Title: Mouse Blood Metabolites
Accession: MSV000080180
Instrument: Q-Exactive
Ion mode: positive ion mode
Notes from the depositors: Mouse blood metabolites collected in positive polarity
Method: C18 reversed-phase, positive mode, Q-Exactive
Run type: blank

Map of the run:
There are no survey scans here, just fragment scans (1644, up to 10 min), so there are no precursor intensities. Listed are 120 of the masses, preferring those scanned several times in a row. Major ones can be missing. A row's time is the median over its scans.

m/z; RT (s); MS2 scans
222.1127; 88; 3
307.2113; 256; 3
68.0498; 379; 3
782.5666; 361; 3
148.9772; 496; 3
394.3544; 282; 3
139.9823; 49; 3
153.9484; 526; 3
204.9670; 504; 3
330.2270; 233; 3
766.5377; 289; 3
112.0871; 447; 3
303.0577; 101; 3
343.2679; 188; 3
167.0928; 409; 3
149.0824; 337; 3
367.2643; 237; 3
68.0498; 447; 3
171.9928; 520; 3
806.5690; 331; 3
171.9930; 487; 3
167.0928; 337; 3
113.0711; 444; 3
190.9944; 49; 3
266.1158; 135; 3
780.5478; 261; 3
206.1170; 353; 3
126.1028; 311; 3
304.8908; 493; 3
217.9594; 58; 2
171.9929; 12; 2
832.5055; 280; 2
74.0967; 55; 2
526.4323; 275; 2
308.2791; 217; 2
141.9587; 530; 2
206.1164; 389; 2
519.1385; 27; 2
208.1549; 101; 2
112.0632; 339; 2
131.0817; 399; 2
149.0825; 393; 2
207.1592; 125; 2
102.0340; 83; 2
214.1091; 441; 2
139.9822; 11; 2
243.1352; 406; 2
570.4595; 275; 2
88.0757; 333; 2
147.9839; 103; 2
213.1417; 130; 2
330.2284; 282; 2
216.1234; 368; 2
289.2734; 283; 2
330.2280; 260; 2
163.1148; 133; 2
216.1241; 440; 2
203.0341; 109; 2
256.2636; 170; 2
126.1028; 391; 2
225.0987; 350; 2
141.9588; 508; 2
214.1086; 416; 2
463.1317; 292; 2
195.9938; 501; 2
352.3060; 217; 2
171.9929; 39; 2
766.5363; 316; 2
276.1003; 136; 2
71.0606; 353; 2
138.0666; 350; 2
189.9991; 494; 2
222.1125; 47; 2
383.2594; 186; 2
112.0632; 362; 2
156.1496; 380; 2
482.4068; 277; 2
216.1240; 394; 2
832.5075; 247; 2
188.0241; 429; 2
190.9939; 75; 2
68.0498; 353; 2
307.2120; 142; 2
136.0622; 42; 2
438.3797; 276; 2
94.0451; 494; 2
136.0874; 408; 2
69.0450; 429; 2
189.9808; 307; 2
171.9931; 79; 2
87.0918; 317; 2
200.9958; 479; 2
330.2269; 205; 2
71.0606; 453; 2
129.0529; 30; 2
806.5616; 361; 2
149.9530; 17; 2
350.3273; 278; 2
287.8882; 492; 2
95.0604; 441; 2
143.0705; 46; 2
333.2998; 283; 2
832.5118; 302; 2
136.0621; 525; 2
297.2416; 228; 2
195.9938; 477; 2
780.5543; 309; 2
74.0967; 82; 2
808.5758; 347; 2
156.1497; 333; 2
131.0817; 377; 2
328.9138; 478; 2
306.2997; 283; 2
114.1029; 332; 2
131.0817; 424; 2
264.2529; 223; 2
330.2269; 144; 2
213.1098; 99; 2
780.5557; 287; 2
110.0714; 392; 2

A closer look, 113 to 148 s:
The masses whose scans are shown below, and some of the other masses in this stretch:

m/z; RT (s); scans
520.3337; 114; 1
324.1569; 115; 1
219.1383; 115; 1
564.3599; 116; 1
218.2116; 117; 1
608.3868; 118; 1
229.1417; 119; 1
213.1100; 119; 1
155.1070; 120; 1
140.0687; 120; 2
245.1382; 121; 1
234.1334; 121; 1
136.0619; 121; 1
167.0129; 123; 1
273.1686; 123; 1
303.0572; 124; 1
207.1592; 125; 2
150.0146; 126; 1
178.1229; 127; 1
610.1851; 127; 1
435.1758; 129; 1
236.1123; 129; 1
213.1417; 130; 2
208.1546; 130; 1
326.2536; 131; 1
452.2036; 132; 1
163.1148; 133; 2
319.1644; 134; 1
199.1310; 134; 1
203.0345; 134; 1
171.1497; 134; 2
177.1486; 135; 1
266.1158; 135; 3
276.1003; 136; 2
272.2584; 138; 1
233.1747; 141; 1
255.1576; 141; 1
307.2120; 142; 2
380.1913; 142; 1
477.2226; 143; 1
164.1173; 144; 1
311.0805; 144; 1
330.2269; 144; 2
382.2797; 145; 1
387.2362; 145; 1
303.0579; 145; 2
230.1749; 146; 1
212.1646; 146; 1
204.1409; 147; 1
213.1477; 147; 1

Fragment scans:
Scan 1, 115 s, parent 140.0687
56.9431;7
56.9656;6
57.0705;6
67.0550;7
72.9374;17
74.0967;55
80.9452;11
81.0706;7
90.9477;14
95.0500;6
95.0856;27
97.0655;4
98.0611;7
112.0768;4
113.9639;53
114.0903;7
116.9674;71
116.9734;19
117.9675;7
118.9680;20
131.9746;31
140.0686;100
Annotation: Ion formula probably C5H11NNaO2+. This spectrum alone may not be enough to confirm it. Much of the strong signal is not assigned to this ion.

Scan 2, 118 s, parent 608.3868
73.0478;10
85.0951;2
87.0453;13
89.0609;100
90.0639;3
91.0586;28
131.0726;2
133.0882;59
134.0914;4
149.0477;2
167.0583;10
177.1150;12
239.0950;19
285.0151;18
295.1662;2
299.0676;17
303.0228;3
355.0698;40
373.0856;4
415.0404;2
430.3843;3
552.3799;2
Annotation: Composition C26H58NO14+; not identified further. Confidence 0.92. Class: Organooxygen compounds.
Fragment ions: 89.0609 C4H9O2+ | 87.0453 C4H7O2+

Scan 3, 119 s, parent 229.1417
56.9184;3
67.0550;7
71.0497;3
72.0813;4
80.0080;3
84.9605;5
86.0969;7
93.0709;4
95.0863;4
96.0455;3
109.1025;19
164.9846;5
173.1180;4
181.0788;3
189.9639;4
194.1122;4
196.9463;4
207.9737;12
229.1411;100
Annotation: By mass alone: 95.0863 C7H11+, 86.0969 C5H12N+, 72.0813 C4H10N+, 67.0550 C5H7+. No formula scored well. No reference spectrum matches.

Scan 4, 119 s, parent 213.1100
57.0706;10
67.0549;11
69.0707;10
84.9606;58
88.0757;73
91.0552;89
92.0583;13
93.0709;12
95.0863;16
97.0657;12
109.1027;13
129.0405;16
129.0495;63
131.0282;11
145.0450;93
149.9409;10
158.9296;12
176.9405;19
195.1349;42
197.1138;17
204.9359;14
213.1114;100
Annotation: By mass alone: 88.0757 C4H10NO+, 69.0707 C5H9+, 57.0706 C4H9+. No formula scored well. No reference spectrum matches.

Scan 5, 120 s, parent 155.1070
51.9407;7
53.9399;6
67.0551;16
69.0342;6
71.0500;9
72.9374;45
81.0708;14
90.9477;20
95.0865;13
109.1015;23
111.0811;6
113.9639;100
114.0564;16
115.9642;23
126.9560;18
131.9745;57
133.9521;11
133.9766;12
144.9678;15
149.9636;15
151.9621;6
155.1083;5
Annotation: Composition C9H15O2+; not identified further. This scan alone may not settle the call. Much of the strong signal is not assigned to this ion.

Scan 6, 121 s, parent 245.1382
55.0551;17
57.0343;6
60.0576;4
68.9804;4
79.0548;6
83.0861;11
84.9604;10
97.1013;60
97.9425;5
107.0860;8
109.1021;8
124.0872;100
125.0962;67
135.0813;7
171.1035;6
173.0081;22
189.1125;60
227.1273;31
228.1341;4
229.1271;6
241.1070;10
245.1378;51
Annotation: Neutral losses: H2O to 227.1273, C6H10O5 to 83.0861. Candidate ion formulas, none certain: C12H21O5+ 0.89; C13H17N4O+ 0.08. The first would be C12H20O5 as [M+H]+. Under C12H21O5+: assigned ions: 227.1273 C12H19O4+, 189.1125 C9H17O4+, 171.1035 C9H15O3+, 135.0813 C9H11O+, 125.0962 C8H13O+, 109.1021 C8H13+, 107.0860 C8H11+, 97.1013 C7H13+, 83.0861 C6H11+, 79.0548 C6H7+, 57.0343 C3H5O+, 55.0551 C4H7+. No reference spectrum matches. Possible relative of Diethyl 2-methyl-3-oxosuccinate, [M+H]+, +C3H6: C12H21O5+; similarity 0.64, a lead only.

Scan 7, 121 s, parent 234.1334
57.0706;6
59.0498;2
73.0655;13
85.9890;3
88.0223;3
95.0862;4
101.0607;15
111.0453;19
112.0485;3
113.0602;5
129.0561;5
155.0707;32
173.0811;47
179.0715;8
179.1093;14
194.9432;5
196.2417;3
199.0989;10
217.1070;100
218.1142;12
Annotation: Composition C10H20NO5+; not identified further. Confidence 1.00.
Fragment ions: 217.1070 C10H17O5+ (NH3 lost) | 199.0989 C10H15O4+ (H2O + NH3 lost) | 173.0811 C8H13O4+ (C2H7NO lost) | 155.0707 C8H11O3+ | 129.0561 C6H9O3+ | 113.0602 C6H9O2+ | 111.0453 C6H7O2+ | 101.0607 C5H9O2+ | 73.0655 C4H9O+ | 57.0706 C4H9+

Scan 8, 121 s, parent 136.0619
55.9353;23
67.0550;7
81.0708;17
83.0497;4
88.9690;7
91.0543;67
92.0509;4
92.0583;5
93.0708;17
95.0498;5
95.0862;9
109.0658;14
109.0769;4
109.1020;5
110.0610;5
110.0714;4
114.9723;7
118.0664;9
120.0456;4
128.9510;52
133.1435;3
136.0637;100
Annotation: Ion formula probably C5H6N5+. This spectrum alone may not be enough to confirm it. Much of the strong signal is not assigned to this ion.

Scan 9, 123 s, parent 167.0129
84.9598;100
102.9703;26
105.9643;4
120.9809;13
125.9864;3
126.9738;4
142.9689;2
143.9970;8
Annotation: Reads as inorganic or metal-containing ion. Confidence 0.80.

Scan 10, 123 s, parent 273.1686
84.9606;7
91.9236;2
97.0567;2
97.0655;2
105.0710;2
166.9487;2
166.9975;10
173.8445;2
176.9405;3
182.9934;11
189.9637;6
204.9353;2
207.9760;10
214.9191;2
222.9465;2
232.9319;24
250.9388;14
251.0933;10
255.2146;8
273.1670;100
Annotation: Ion formula probably C12H26NaO5+. This ion alone may not settle the call.

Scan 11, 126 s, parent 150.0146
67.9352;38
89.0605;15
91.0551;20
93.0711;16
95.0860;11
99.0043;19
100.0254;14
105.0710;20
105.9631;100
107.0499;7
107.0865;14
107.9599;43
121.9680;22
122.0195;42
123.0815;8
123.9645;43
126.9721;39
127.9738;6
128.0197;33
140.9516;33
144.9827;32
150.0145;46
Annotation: Neutral losses: CO to 122.0195. No formula scored well. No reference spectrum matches.

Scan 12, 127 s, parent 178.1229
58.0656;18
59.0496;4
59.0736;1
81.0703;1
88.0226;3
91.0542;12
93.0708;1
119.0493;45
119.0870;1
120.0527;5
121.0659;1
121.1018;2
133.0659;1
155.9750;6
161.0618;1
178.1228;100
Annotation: Composition C11H16NO+; not identified further. Confidence 1.00.
Candidates for C11H16NO [M]+, with the chance of each: (3-formylphenyl)methyl-trimethylazanium, C[N+](C)(C)Cc1cccc(C=O)c1: 34% | (2-formylphenyl)methyl-trimethylazanium, C[N+](C)(C)Cc1ccccc1C=O: 27% | trimethyl(phenacyl)azanium, C[N+](C)(C)CC(=O)c1ccccc1: 16% | (4-formylphenyl)methyl-trimethylazanium, C[N+](C)(C)Cc1ccc(C=O)cc1: 4% | something else: 19%
Fragment ions: 178.1228 C11H16NO+ precursor | 119.0493 C8H7O+ (C3H9N lost) | 91.0542 C7H7+ (C4H9NO lost) | 59.0496 C3H7O+ | 58.0656 C3H8N+

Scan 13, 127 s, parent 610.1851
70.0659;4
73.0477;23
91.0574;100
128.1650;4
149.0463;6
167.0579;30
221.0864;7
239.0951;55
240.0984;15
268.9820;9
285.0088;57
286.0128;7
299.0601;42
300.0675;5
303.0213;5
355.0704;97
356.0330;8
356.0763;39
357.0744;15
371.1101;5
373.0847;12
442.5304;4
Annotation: Reads as siloxane background ion. Confidence 0.95.

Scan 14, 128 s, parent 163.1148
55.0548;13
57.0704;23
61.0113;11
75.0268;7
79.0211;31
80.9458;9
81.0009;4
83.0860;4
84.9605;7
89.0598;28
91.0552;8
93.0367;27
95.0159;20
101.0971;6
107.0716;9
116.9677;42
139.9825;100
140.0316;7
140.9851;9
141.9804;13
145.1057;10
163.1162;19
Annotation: Ion formula probably C8H19OS+. This spectrum alone may not be enough to confirm it. Much of the strong signal is not assigned to this ion.

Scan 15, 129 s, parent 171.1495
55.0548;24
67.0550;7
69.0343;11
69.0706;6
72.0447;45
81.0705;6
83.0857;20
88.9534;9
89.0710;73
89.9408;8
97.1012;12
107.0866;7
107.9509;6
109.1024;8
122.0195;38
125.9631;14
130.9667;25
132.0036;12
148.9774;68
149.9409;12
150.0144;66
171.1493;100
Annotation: Composition C9H19N2O+; not identified further. This scan alone may not settle the call.

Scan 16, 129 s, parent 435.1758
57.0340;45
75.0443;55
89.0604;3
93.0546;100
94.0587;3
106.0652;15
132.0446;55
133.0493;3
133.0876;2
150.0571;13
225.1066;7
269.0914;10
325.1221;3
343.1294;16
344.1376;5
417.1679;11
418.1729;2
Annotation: Ion formula probably C21H27N2O8+. Confidence 0.63.
Candidates for C21H26N2O8 [M+H]+, with the chance of each: O=C(Nc1ccc(Cc2ccc(NC(=O)OCC(O)CO)cc2)cc1)OCC(O)CO (in silico): 18% | something else: 82%
Fragment ions: 417.1679 C21H25N2O7+ (H2O lost) | 343.1294 C18H19N2O5+ (C3H8O3 lost) | 269.0914 C15H13N2O3+ | 225.1066 C7H17N2O6+ | 150.0571 C8H8NO2+ | 132.0446 C8H6NO+ | 106.0652 C7H8N+ | 93.0546 C3H9O3+ | 75.0443 C3H7O2+ | 57.0340 C3H5O+

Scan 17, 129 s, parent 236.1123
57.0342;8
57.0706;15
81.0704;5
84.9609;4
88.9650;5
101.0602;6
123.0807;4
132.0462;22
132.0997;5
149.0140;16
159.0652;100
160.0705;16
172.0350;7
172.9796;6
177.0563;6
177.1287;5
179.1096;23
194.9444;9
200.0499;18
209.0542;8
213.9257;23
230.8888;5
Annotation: Composition C9H18NO6+; not identified further. This scan alone may not settle the call. Confidence 0.98.
Fragment ions: 159.0652 C7H11O4+ (C2H7NO2 lost) | 123.0807 C8H11O+ | 101.0602 C5H9O2+ | 81.0704 C6H9+ | 57.0706 C4H9+ | 57.0342 C3H5O+

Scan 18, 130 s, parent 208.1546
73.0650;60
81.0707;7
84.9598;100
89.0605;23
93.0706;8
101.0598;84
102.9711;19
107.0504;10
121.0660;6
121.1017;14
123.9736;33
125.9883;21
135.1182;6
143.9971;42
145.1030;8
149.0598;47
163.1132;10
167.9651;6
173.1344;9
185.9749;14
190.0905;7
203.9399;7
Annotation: Ion formula probably C9H22NO4+. This spectrum alone may not be enough to confirm it. Much of the strong signal is not assigned to this ion.

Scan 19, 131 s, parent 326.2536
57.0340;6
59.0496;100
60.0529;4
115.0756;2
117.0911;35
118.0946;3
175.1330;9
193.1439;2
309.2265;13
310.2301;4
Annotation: Likely PPG (5), CC(O)COC(C)COC(C)COC(C)COC(C)CO (C15H32O6, [M+NH4]+). Confidence 0.71. Class: Organooxygen compounds.
Candidates for C15H32O6 [M+NH4]+, with the chance of each: PPG (5), CC(O)COC(C)COC(C)COC(C)COC(C)CO: 71% | OCCCOCCCOCCCOCCCOCCCO: 9% | CC(O)COCC(C)OC(C)COCC(C)OC(C)CO: 3% | something else: 17%
Fragment ions: 309.2265 C15H33O6+ (NH3 lost) | 175.1330 C9H19O3+ | 117.0911 C6H13O2+ | 59.0496 C3H7O+ | 57.0340 C3H5O+

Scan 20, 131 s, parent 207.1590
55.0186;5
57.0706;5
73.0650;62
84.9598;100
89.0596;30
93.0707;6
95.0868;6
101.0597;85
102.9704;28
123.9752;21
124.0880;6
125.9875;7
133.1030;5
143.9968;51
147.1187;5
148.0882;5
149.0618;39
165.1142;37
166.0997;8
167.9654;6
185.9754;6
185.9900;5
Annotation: Ion formula probably C10H23O4+. Much of the strong signal is not assigned to this ion.

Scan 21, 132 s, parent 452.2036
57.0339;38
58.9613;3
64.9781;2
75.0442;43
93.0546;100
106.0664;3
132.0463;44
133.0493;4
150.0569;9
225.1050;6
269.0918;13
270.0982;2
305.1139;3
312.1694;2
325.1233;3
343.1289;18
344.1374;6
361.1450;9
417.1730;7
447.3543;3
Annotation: Ion C21H30N3O8+, likely [M+NH4]+ of C21H26N2O8; structure open. Confidence 0.94. Class: Benzene and substituted derivatives.
Candidates for C21H26N2O8 [M+NH4]+, with the chance of each: O=C(Nc1ccc(Cc2ccc(NC(=O)OCC(O)CO)cc2)cc1)OCC(O)CO (in silico): 21% | O=C(Nc1ccc(Cc2ccc(NC(=O)OC(CO)CO)cc2)cc1)OC(CO)CO: 6% | something else: 73%
Fragment ions: 343.1289 C18H19N2O5+ | 225.1050 C14H13N2O+ | 150.0569 C8H8NO2+ | 132.0463 C8H6NO+ | 93.0546 C3H9O3+ | 75.0442 C3H7O2+ | 57.0339 C3H5O+

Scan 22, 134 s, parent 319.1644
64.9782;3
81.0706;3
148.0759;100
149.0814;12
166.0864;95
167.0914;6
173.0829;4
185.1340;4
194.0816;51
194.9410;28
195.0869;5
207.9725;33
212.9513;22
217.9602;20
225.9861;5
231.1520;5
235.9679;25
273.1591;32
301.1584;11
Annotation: Ion C17H23N2O4+, likely [M+H]+ of C17H22N2O4; structure open. Confidence 0.91.
Fragment ions: 301.1584 C17H21N2O3+ (H2O lost) | 273.1591 C16H21N2O2+ (CH2O2 lost) | 231.1520 C14H19N2O+ (C3H4O3 lost) | 194.0816 C10H12NO3+ | 185.1340 C14H17+ | 166.0864 C9H12NO2+ | 148.0759 C9H10NO+

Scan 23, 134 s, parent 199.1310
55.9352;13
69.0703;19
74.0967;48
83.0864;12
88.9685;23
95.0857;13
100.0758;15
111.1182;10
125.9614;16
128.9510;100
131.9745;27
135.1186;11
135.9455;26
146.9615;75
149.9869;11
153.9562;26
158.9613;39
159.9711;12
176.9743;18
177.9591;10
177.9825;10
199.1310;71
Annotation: Ion formula probably C9H20NaO3+. This ion alone may not settle the call. Much of the strong signal is not assigned to this ion.

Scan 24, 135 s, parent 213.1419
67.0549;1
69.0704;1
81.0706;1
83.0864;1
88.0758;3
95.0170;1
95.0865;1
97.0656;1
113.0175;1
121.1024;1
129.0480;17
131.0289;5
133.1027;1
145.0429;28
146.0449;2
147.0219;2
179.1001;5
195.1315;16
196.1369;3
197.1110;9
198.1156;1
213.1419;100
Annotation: Neutral losses: H2O to 195.1315. No formula scored well. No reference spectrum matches.

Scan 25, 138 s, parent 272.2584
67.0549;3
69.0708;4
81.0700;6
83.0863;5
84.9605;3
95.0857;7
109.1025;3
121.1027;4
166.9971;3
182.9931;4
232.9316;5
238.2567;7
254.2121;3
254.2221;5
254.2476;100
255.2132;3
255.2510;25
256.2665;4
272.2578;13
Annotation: Ion C16H34NO2+, likely [M+H]+ of C16H33NO2; structure open. Confidence 0.86.
Fragment ions: 272.2578 C16H34NO2+ precursor | 254.2476 C16H32NO+ (H2O lost) | 95.0857 C7H11+ | 83.0863 C6H11+ | 81.0700 C6H9+ | 69.0708 C5H9+

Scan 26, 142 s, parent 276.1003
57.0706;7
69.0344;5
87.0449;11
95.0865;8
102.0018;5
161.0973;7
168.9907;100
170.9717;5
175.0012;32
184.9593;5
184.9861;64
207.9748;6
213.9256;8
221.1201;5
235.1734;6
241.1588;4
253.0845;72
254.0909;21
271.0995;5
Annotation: By mass alone: 95.0865 C7H11+, 87.0449 C4H7O2+, 57.0706 C4H9+. No formula scored well. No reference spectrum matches.

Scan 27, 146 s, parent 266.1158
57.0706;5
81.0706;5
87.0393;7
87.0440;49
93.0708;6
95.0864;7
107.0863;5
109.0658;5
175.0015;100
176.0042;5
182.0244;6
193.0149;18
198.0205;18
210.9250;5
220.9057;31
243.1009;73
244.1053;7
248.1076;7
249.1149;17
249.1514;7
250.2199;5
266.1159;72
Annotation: By mass alone: 107.0863 C8H11+, 95.0864 C7H11+, 93.0708 C7H9+, 87.0440 C4H7O2+, 57.0706 C4H9+. No formula scored well. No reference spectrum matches.

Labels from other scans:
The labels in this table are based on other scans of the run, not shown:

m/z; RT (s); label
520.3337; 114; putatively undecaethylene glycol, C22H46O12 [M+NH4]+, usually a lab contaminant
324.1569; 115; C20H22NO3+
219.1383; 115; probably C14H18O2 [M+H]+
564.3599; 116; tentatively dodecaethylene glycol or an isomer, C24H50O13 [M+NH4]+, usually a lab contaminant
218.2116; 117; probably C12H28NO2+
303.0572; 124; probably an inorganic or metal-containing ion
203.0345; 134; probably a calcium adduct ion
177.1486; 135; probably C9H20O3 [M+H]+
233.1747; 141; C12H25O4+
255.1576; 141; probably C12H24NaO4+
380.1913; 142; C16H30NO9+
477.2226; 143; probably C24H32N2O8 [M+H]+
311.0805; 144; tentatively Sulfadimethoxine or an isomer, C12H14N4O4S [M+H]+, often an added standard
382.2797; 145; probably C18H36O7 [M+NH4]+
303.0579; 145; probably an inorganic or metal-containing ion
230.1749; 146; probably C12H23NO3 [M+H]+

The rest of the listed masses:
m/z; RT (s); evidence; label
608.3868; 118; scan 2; C26H58NO14+
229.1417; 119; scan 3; unlabelled
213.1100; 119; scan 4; unlabelled
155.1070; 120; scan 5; probably C9H15O2+ (the spectrum may be mixed)
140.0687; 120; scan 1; tentatively C5H11NNaO2+ (the spectrum may be mixed)
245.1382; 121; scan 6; unlabelled
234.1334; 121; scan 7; C10H20NO5+
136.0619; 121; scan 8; tentatively C5H6N5+ (the spectrum may be mixed)
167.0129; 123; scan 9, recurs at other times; probably an inorganic or metal-containing ion (perhaps background, or a peak's tail)
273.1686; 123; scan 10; tentatively C12H26NaO5+
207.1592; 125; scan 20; tentatively C10H23O4+ (the spectrum may be mixed)
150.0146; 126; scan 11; unlabelled
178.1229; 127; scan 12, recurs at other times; C11H16NO+ (perhaps background, or a peak's tail)
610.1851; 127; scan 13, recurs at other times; probably a siloxane background ion (perhaps background, or a peak's tail)
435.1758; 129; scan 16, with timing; probably [M+H]+ of the molecule that gives 452.2036 (C21H26N2O8)
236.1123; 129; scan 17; probably C9H18NO6+
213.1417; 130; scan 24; unlabelled
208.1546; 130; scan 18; tentatively C9H22NO4+ (the spectrum may be mixed)
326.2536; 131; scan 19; likely PPG (5), C15H32O6 [M+NH4]+, usually a lab contaminant
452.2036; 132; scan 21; probably C21H26N2O8 [M+NH4]+
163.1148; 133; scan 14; tentatively C8H19OS+ (the spectrum may be mixed)
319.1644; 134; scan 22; probably C17H22N2O4 [M+H]+
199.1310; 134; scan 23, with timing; probably [M+Na]+ of the molecule that gives 177.1486 (C9H20O3)
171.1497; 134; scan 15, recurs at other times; probably C9H19N2O+ (perhaps background, or a peak's tail)
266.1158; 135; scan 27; unlabelled
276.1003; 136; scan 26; unlabelled
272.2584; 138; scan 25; probably C16H33NO2 [M+H]+
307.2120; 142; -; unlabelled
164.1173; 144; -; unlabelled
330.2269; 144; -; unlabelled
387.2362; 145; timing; probably [M+Na]+ of the molecule that gives 382.2797 (C18H36O7)
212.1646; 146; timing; probably [M+H-H2O]+ of the molecule that gives 230.1749 (C12H23NO3)
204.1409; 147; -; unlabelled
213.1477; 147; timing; probably [M+H-NH3]+ of the molecule that gives 230.1749 (C12H23NO3)

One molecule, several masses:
- At 132 s, 2 masses probably come from one molecule, C21H26N2O8: 452.2036 [M+NH4]+ and 435.1758 [M+H]+.
- At 135 s, 2 masses probably come from one molecule, C9H20O3: 177.1486 [M+H]+ and 199.1310 [M+Na]+.
- At 145 s, 2 masses probably come from one molecule, C18H36O7: 382.2797 [M+NH4]+ and 387.2362 [M+Na]+.
- At 146 s, 3 masses probably come from one molecule, C12H23NO3: 230.1749 [M+H]+, 212.1646 [M+H-H2O]+ and 213.1477 [M+H-NH3]+.